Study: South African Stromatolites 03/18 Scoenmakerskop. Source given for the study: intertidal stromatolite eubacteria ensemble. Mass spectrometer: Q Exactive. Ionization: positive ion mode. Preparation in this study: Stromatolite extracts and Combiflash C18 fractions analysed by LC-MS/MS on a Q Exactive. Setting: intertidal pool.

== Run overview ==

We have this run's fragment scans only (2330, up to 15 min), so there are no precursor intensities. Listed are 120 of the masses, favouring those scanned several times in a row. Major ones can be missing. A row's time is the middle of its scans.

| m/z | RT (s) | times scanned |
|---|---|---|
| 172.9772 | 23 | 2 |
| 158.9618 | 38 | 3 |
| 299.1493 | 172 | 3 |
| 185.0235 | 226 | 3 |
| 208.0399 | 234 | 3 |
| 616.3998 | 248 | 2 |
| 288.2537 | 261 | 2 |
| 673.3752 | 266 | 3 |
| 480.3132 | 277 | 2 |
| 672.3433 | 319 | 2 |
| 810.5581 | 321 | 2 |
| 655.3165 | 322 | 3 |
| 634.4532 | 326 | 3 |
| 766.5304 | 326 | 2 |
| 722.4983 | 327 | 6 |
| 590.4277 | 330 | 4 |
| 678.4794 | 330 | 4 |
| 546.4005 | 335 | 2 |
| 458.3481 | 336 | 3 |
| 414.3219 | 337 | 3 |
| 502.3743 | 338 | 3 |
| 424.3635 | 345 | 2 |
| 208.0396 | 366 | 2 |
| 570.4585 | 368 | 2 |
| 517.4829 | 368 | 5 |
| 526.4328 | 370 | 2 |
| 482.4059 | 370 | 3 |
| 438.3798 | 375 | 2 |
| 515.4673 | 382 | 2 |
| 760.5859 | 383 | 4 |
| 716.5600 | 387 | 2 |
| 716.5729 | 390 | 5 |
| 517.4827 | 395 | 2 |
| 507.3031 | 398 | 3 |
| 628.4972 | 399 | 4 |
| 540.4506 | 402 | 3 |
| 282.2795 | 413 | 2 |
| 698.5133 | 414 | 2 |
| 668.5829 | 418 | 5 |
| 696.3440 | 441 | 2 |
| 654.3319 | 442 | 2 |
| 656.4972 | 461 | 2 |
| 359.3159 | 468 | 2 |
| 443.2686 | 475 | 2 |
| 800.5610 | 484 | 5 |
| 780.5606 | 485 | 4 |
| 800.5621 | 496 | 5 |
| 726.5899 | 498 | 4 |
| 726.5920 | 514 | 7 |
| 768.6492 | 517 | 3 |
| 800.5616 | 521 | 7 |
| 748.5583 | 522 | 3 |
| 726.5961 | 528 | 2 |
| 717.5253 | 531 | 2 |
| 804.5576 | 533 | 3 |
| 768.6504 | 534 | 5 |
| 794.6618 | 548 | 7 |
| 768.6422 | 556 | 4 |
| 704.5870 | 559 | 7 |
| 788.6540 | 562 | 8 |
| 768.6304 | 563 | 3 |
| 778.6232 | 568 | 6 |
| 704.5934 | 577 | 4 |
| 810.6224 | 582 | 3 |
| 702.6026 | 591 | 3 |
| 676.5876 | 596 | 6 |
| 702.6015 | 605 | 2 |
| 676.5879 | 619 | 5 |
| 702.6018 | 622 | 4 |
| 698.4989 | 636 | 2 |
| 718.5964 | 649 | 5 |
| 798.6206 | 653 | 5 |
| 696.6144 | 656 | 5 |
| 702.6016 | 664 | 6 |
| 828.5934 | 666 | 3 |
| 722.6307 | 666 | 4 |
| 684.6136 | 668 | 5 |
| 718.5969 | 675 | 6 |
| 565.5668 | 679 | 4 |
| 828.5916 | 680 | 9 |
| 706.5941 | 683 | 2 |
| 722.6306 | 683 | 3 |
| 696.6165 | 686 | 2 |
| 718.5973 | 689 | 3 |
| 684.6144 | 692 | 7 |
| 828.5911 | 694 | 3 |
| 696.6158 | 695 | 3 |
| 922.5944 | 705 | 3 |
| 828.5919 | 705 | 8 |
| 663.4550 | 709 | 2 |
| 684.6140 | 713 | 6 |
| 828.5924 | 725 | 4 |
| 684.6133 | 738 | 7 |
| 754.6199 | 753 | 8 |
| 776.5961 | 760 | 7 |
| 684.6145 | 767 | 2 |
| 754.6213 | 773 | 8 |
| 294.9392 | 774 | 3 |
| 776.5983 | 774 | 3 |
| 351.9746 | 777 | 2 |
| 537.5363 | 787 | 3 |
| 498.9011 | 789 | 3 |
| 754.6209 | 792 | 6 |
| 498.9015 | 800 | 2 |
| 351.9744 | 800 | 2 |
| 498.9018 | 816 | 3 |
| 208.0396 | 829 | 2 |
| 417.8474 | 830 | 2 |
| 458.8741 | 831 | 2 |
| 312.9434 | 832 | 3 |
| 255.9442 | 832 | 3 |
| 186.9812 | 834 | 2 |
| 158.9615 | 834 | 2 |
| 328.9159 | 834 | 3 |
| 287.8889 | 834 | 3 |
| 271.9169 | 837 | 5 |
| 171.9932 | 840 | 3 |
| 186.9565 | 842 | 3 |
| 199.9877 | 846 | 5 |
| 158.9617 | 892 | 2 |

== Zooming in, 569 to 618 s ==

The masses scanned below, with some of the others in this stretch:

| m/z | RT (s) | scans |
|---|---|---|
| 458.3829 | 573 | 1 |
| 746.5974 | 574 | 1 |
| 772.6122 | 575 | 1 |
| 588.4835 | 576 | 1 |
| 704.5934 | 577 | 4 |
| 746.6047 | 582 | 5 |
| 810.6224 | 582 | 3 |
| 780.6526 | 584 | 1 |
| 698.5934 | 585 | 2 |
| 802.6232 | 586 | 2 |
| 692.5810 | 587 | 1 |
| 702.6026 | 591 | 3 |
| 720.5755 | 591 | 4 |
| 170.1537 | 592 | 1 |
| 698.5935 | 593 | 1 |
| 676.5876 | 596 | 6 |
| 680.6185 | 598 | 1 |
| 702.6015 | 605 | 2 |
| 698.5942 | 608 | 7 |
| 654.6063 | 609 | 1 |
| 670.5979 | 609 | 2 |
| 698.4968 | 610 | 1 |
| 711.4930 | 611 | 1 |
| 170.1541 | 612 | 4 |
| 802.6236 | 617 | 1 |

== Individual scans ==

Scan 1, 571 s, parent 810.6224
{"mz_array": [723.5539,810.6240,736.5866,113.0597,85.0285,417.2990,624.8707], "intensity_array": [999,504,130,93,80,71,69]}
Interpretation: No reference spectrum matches. No formula scored well. By mass alone: 113.0597 C6H9O2+, 85.0285 C4H5O2+.

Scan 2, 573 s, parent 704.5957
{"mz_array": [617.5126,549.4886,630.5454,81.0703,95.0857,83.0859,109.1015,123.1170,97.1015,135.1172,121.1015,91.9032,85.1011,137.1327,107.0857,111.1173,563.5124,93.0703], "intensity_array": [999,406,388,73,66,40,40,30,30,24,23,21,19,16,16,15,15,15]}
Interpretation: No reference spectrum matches. No formula scored well. By mass alone: 95.0857 C7H11+, 81.0703 C6H9+.

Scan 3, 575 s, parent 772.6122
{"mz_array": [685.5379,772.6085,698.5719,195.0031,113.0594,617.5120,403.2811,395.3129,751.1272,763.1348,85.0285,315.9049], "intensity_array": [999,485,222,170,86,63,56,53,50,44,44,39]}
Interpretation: Best ion formula, uncertain: C45H83NNaO7+.
Annotated peaks:
  85.0285: C4H5O2+
  113.0594: C6H9O2+
  395.3129: C22H44NaO4+
  403.2811: C23H40NaO4+
  617.5120: C37H70NaO5+ (C8H13NO2 lost)
  685.5379: C41H74NaO6+ (C4H9NO lost)
  772.6085: C45H83NNaO7+ (precursor)

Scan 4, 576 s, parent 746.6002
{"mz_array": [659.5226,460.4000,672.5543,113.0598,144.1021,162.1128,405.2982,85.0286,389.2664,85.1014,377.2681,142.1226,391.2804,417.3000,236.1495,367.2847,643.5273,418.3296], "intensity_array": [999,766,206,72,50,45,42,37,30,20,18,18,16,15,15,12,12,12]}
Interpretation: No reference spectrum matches. No formula scored well. By mass alone: 144.1021 C7H14NO2+, 113.0598 C6H9O2+.

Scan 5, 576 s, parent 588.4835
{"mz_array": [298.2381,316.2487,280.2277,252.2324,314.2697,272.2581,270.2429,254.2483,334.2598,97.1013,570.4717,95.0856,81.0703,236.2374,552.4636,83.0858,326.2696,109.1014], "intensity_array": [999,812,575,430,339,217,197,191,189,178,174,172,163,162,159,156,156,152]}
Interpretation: Ion C33H66NO7+, likely [M+H]+ of C33H65NO7; structure open.
Annotated peaks:
  81.0703: C6H9+
  83.0858: C6H11+
  95.0856: C7H11+
  97.1013: C7H13+
  109.1014: C8H13+
  236.2374: C16H30N+
  252.2324: C16H30NO+
  254.2483: C16H32NO+
  270.2429: C16H32NO2+
  272.2581: C16H34NO2+
  280.2277: C17H30NO2+
  298.2381: C17H32NO3+
  314.2697: C18H36NO3+
  316.2487: C17H34NO4+
  326.2696: C19H36NO3+
  334.2598: C17H36NO5+
  552.4636: C33H62NO5+ (2 H2O lost)
  570.4717: C33H64NO6+ (H2O lost)

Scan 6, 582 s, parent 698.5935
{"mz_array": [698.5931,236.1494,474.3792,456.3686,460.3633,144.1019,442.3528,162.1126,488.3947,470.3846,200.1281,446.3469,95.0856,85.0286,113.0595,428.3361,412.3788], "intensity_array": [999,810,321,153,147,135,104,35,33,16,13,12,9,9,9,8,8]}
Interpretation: Fragments are those of a DGTS or DGTA betaine lipid. Mass fits DGTS 31:0, C41H79NO7, as [M+H]+. Only the total of carbons and double bonds is known.
Annotated peaks:
  144.1019: C7H14NO2+
  162.1126: C7H16NO3+
  236.1494: C10H22NO5+
  442.3528: C25H48NO5+
  456.3686: C26H50NO5+
  460.3633: C25H50NO6+
  474.3792: C26H52NO6+
  488.3947: C27H54NO6+
  698.5931: C41H80NO7+ (precursor)

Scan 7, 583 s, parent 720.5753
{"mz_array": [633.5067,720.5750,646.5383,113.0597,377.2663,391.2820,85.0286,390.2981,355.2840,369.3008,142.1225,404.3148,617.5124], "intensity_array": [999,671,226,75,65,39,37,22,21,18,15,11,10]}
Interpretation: Best ion formula, uncertain: C41H79NNaO7+.
Annotated peaks:
  113.0597: C6H9O2+
  377.2663: C21H38NaO4+
  633.5067: C37H70NaO6+ (C4H9NO lost)
  646.5383: C38H73NNaO5+ (C3H6O2 lost)
  720.5750: C41H79NNaO7+ (precursor)

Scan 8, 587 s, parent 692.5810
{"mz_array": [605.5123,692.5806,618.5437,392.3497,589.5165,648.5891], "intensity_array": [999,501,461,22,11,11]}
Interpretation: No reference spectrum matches. Ranked ion formulas (unconfirmed): C40H79NNaO6+ 0.12.

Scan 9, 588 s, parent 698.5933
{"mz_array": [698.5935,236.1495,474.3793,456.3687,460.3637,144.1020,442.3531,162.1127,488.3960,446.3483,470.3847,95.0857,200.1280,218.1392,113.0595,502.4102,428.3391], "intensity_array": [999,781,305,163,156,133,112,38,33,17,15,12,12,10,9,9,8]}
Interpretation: Fragments are those of a DGTS or DGTA betaine lipid. Mass fits DGTS 31:0, C41H79NO7, as [M+H]+. Only the total of carbons and double bonds is known.
Annotated peaks:
  144.1020: C7H14NO2+
  162.1127: C7H16NO3+
  236.1495: C10H22NO5+
  442.3531: C25H48NO5+
  456.3687: C26H50NO5+
  460.3637: C25H50NO6+
  474.3793: C26H52NO6+
  488.3960: C27H54NO6+
  698.5935: C41H80NO7+ (precursor)

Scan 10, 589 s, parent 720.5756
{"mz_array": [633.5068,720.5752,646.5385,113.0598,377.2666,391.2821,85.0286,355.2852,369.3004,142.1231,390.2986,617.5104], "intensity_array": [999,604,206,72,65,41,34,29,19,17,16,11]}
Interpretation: Best ion formula, uncertain: C41H79NNaO7+.
Annotated peaks:
  113.0598: C6H9O2+
  377.2666: C21H38NaO4+
  391.2821: C22H40NaO4+
  633.5068: C37H70NaO6+ (C4H9NO lost)
  646.5385: C38H73NNaO5+ (C3H6O2 lost)
  720.5752: C41H79NNaO7+ (precursor)

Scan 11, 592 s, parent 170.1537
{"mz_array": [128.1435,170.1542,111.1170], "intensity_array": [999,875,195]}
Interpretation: Ion C10H20NO+, likely [M+H]+ of C10H19NO; structure open.
Annotated peaks:
  111.1170: C8H15+ (C2H5NO lost)
  128.1435: C8H18N+ (C2H2O lost)
  170.1542: C10H20NO+ (precursor)

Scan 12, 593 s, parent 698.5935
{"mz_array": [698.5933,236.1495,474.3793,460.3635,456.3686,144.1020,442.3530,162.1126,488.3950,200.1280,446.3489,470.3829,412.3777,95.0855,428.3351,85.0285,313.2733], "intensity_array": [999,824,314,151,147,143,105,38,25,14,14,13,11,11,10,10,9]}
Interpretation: Fragments are those of a DGTS or DGTA betaine lipid. Mass fits DGTS 31:0, C41H79NO7, as [M+H]+.
Annotated peaks:
  144.1020: C7H14NO2+
  162.1126: C7H16NO3+
  236.1495: C10H22NO5+
  442.3530: C25H48NO5+
  456.3686: C26H50NO5+
  460.3635: C25H50NO6+
  474.3793: C26H52NO6+
  698.5933: C41H80NO7+ (precursor)

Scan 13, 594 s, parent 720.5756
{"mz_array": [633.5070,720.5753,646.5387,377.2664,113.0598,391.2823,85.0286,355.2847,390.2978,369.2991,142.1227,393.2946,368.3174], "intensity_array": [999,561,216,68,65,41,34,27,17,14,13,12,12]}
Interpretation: Best ion formula, uncertain: C41H79NNaO7+.
Annotated peaks:
  113.0598: C6H9O2+
  377.2664: C21H38NaO4+
  391.2823: C22H40NaO4+
  633.5070: C37H70NaO6+ (C4H9NO lost)
  646.5387: C38H73NNaO5+ (C3H6O2 lost)
  720.5753: C41H79NNaO7+ (precursor)

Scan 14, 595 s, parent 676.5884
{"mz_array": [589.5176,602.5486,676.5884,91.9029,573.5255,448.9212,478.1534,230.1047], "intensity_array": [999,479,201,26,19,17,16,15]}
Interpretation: Best ion formula, uncertain: C42H78NO5+. This ion alone may not settle the call.
Annotated peaks:
  589.5176: C38H69O4+ (C4H9NO lost)
  676.5884: C42H78NO5+ (precursor)

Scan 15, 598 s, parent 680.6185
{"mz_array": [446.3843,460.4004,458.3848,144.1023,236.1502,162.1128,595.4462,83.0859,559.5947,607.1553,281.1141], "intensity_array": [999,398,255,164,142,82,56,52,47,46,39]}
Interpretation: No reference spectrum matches. Ranked ion formulas (unconfirmed): C42H82NO5+ 0.87. If C42H82NO5+: assigned product ions: 460.4004 C26H54NO5+, 458.3848 C26H52NO5+, 446.3843 C25H52NO5+, 236.1502 C10H22NO5+, 162.1128 C7H16NO3+, 83.0859 C6H11+.

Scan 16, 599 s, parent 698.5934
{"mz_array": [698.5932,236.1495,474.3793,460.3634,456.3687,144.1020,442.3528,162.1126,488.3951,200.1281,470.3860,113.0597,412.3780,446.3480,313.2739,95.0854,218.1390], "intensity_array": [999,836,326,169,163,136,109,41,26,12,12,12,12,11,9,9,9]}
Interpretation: Lipid: DGTS 31:0 (C41H79NO7, [M+H]+). Only the total of carbons and double bonds is known.
Annotated peaks:
  144.1020: C7H14NO2+
  162.1126: C7H16NO3+
  236.1495: C10H22NO5+
  442.3528: C25H48NO5+
  456.3687: C26H50NO5+
  460.3634: C25H50NO6+
  474.3793: C26H52NO6+
  698.5932: C41H80NO7+ (precursor)

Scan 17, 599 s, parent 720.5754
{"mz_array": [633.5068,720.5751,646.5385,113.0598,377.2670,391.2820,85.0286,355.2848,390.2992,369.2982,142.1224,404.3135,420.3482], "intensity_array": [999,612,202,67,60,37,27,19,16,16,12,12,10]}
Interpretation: Best ion formula, uncertain: C41H79NNaO7+.
Annotated peaks:
  113.0598: C6H9O2+
  377.2670: C21H38NaO4+
  633.5068: C37H70NaO6+ (C4H9NO lost)
  646.5385: C38H73NNaO5+ (C3H6O2 lost)
  720.5751: C41H79NNaO7+ (precursor)

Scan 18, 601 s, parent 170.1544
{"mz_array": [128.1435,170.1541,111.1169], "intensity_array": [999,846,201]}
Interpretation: Ion C10H20NO+, likely [M+H]+ of C10H19NO; structure open.
Annotated peaks:
  111.1169: C8H15+ (C2H5NO lost)
  128.1435: C8H18N+ (C2H2O lost)
  170.1541: C10H20NO+ (precursor)

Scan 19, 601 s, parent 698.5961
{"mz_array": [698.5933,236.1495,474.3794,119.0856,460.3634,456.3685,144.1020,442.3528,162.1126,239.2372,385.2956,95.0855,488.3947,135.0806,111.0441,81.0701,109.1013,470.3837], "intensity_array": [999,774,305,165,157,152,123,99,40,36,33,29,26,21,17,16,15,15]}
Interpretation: Lipid: DGTS 31:0 (C41H79NO7, [M+H]+).
Annotated peaks:
  119.0856: C9H11+
  144.1020: C7H14NO2+
  162.1126: C7H16NO3+
  236.1495: C10H22NO5+
  239.2372: C16H31O+
  385.2956: C22H41O5+
  442.3528: C25H48NO5+
  456.3685: C26H50NO5+
  460.3634: C25H50NO6+
  474.3794: C26H52NO6+
  698.5933: C41H80NO7+ (precursor)

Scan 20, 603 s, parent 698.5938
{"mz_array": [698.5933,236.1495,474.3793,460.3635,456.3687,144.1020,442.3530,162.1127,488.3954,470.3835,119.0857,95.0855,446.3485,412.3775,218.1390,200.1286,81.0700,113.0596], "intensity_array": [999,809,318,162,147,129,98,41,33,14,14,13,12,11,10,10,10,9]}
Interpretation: DGTS or DGTA betaine lipid; DGTS 31:0; C41H79NO7; [M+H]+. Sum composition; the individual chains are not resolved.
Annotated peaks:
  144.1020: C7H14NO2+
  162.1127: C7H16NO3+
  236.1495: C10H22NO5+
  442.3530: C25H48NO5+
  456.3687: C26H50NO5+
  460.3635: C25H50NO6+
  474.3793: C26H52NO6+
  488.3954: C27H54NO6+
  698.5933: C41H80NO7+ (precursor)

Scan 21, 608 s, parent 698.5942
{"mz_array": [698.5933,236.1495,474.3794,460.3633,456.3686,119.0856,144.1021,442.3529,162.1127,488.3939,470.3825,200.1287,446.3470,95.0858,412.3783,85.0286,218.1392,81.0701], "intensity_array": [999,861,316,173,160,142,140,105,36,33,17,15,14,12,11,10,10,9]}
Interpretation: DGTS 31:0, C41H79NO7, [M+H]+; DGTS or DGTA betaine lipid by its class-specific fragments.
Annotated peaks:
  119.0856: C9H11+
  144.1021: C7H14NO2+
  162.1127: C7H16NO3+
  236.1495: C10H22NO5+
  442.3529: C25H48NO5+
  456.3686: C26H50NO5+
  460.3633: C25H50NO6+
  474.3794: C26H52NO6+
  698.5933: C41H80NO7+ (precursor)

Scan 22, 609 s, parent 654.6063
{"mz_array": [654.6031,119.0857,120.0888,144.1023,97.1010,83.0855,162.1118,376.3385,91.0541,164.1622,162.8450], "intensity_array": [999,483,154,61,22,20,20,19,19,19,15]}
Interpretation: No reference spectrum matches. No formula scored well. By mass alone: 144.1023 C7H14NO2+, 119.0857 C9H11+.

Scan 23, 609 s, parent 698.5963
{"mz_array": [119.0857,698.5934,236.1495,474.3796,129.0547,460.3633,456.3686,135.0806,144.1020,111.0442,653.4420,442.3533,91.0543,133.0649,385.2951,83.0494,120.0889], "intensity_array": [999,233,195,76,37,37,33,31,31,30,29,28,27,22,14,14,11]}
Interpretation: DGTS or DGTA betaine lipid; DGTS 31:0; C41H79NO7; [M+H]+.
Annotated peaks:
  119.0857: C9H11+
  236.1495: C10H22NO5+
  474.3796: C26H52NO6+
  698.5934: C41H80NO7+ (precursor)

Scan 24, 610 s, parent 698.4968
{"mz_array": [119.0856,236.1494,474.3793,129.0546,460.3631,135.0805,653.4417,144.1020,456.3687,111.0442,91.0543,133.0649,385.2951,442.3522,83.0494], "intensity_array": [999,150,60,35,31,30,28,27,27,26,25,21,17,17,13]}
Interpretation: DGTS 32:7, C42H67NO7, [M+H]+; DGTS or DGTA betaine lipid by its class-specific fragments. Only the total of carbons and double bonds is known.
Annotated peaks:
  119.0856: C9H11+
  236.1494: C10H22NO5+
  474.3793: C26H52NO6+

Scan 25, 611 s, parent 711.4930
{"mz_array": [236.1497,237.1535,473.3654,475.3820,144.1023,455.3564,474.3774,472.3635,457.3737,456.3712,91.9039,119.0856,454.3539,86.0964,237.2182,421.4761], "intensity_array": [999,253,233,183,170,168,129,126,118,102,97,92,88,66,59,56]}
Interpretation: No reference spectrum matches. No formula scored well. By mass alone: 144.1023 C7H14NO2+, 119.0856 C9H11+, 86.0964 C5H12N+.

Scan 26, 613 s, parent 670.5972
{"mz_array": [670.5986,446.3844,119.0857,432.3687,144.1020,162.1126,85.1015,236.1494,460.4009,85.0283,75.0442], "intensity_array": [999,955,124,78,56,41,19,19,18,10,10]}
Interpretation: Best ion formula, uncertain: C40H80NO6+.
Annotated peaks:
  119.0857: C9H11+
  144.1020: C7H14NO2+
  162.1126: C7H16NO3+
  432.3687: C24H50NO5+
  446.3844: C25H52NO5+
  670.5986: C40H80NO6+ (precursor)

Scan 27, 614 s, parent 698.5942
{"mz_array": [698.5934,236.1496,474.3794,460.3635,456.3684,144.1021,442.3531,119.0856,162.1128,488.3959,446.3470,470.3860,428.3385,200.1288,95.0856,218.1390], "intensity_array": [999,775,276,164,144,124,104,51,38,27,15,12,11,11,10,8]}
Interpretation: DGTS or DGTA betaine lipid; DGTS 31:0; C41H79NO7; [M+H]+. Sum composition; the individual chains are not resolved.
Annotated peaks:
  119.0856: C9H11+
  144.1021: C7H14NO2+
  162.1128: C7H16NO3+
  236.1496: C10H22NO5+
  442.3531: C25H48NO5+
  456.3684: C26H50NO5+
  460.3635: C25H50NO6+
  474.3794: C26H52NO6+
  698.5934: C41H80NO7+ (precursor)

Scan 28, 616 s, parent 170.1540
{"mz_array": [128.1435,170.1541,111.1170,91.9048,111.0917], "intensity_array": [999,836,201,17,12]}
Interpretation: Ion C10H20NO+, likely [M+H]+ of C10H19NO; structure open.
Annotated peaks:
  111.1170: C8H15+ (C2H5NO lost)
  128.1435: C8H18N+ (C2H2O lost)
  170.1541: C10H20NO+ (precursor)

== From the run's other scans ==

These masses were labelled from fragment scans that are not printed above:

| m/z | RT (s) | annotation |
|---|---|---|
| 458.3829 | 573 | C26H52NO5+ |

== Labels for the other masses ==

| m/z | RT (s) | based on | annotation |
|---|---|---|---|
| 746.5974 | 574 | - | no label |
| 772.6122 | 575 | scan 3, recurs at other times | tentatively C45H83NNaO7+ (perhaps background, or a peak's tail) |
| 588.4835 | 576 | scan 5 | probably C33H65NO7 [M+H]+ |
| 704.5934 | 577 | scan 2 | no label |
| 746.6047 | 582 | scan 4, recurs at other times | no label (perhaps background, or a peak's tail) |
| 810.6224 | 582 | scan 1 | no label |
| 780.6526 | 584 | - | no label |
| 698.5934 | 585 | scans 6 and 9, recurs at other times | DGTS 31:0, C41H79NO7 [M+H]+ (perhaps background, or a peak's tail) |
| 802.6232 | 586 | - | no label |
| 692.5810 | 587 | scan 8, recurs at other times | no label (perhaps background, or a peak's tail) |
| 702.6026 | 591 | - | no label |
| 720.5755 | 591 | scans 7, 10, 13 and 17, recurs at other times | tentatively C41H79NNaO7+ (perhaps background, or a peak's tail) |
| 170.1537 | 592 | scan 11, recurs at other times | probably C10H19NO [M+H]+ (perhaps background, or a peak's tail) |
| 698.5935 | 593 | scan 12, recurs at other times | DGTS 31:0, C41H79NO7 [M+H]+ (perhaps background, or a peak's tail) |
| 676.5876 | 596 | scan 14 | tentatively C42H78NO5+ |
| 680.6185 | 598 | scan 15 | no label |
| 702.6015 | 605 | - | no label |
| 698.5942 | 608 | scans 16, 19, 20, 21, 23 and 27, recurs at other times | DGTS 31:0, C41H79NO7 [M+H]+ (perhaps background, or a peak's tail) |
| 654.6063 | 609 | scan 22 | no label |
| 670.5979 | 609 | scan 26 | tentatively C40H80NO6+ |
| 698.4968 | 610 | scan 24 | DGTS 32:7, C42H67NO7 [M+H]+ |
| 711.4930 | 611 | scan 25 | no label |
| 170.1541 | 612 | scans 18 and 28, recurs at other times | probably C10H19NO [M+H]+ (perhaps background, or a peak's tail) |
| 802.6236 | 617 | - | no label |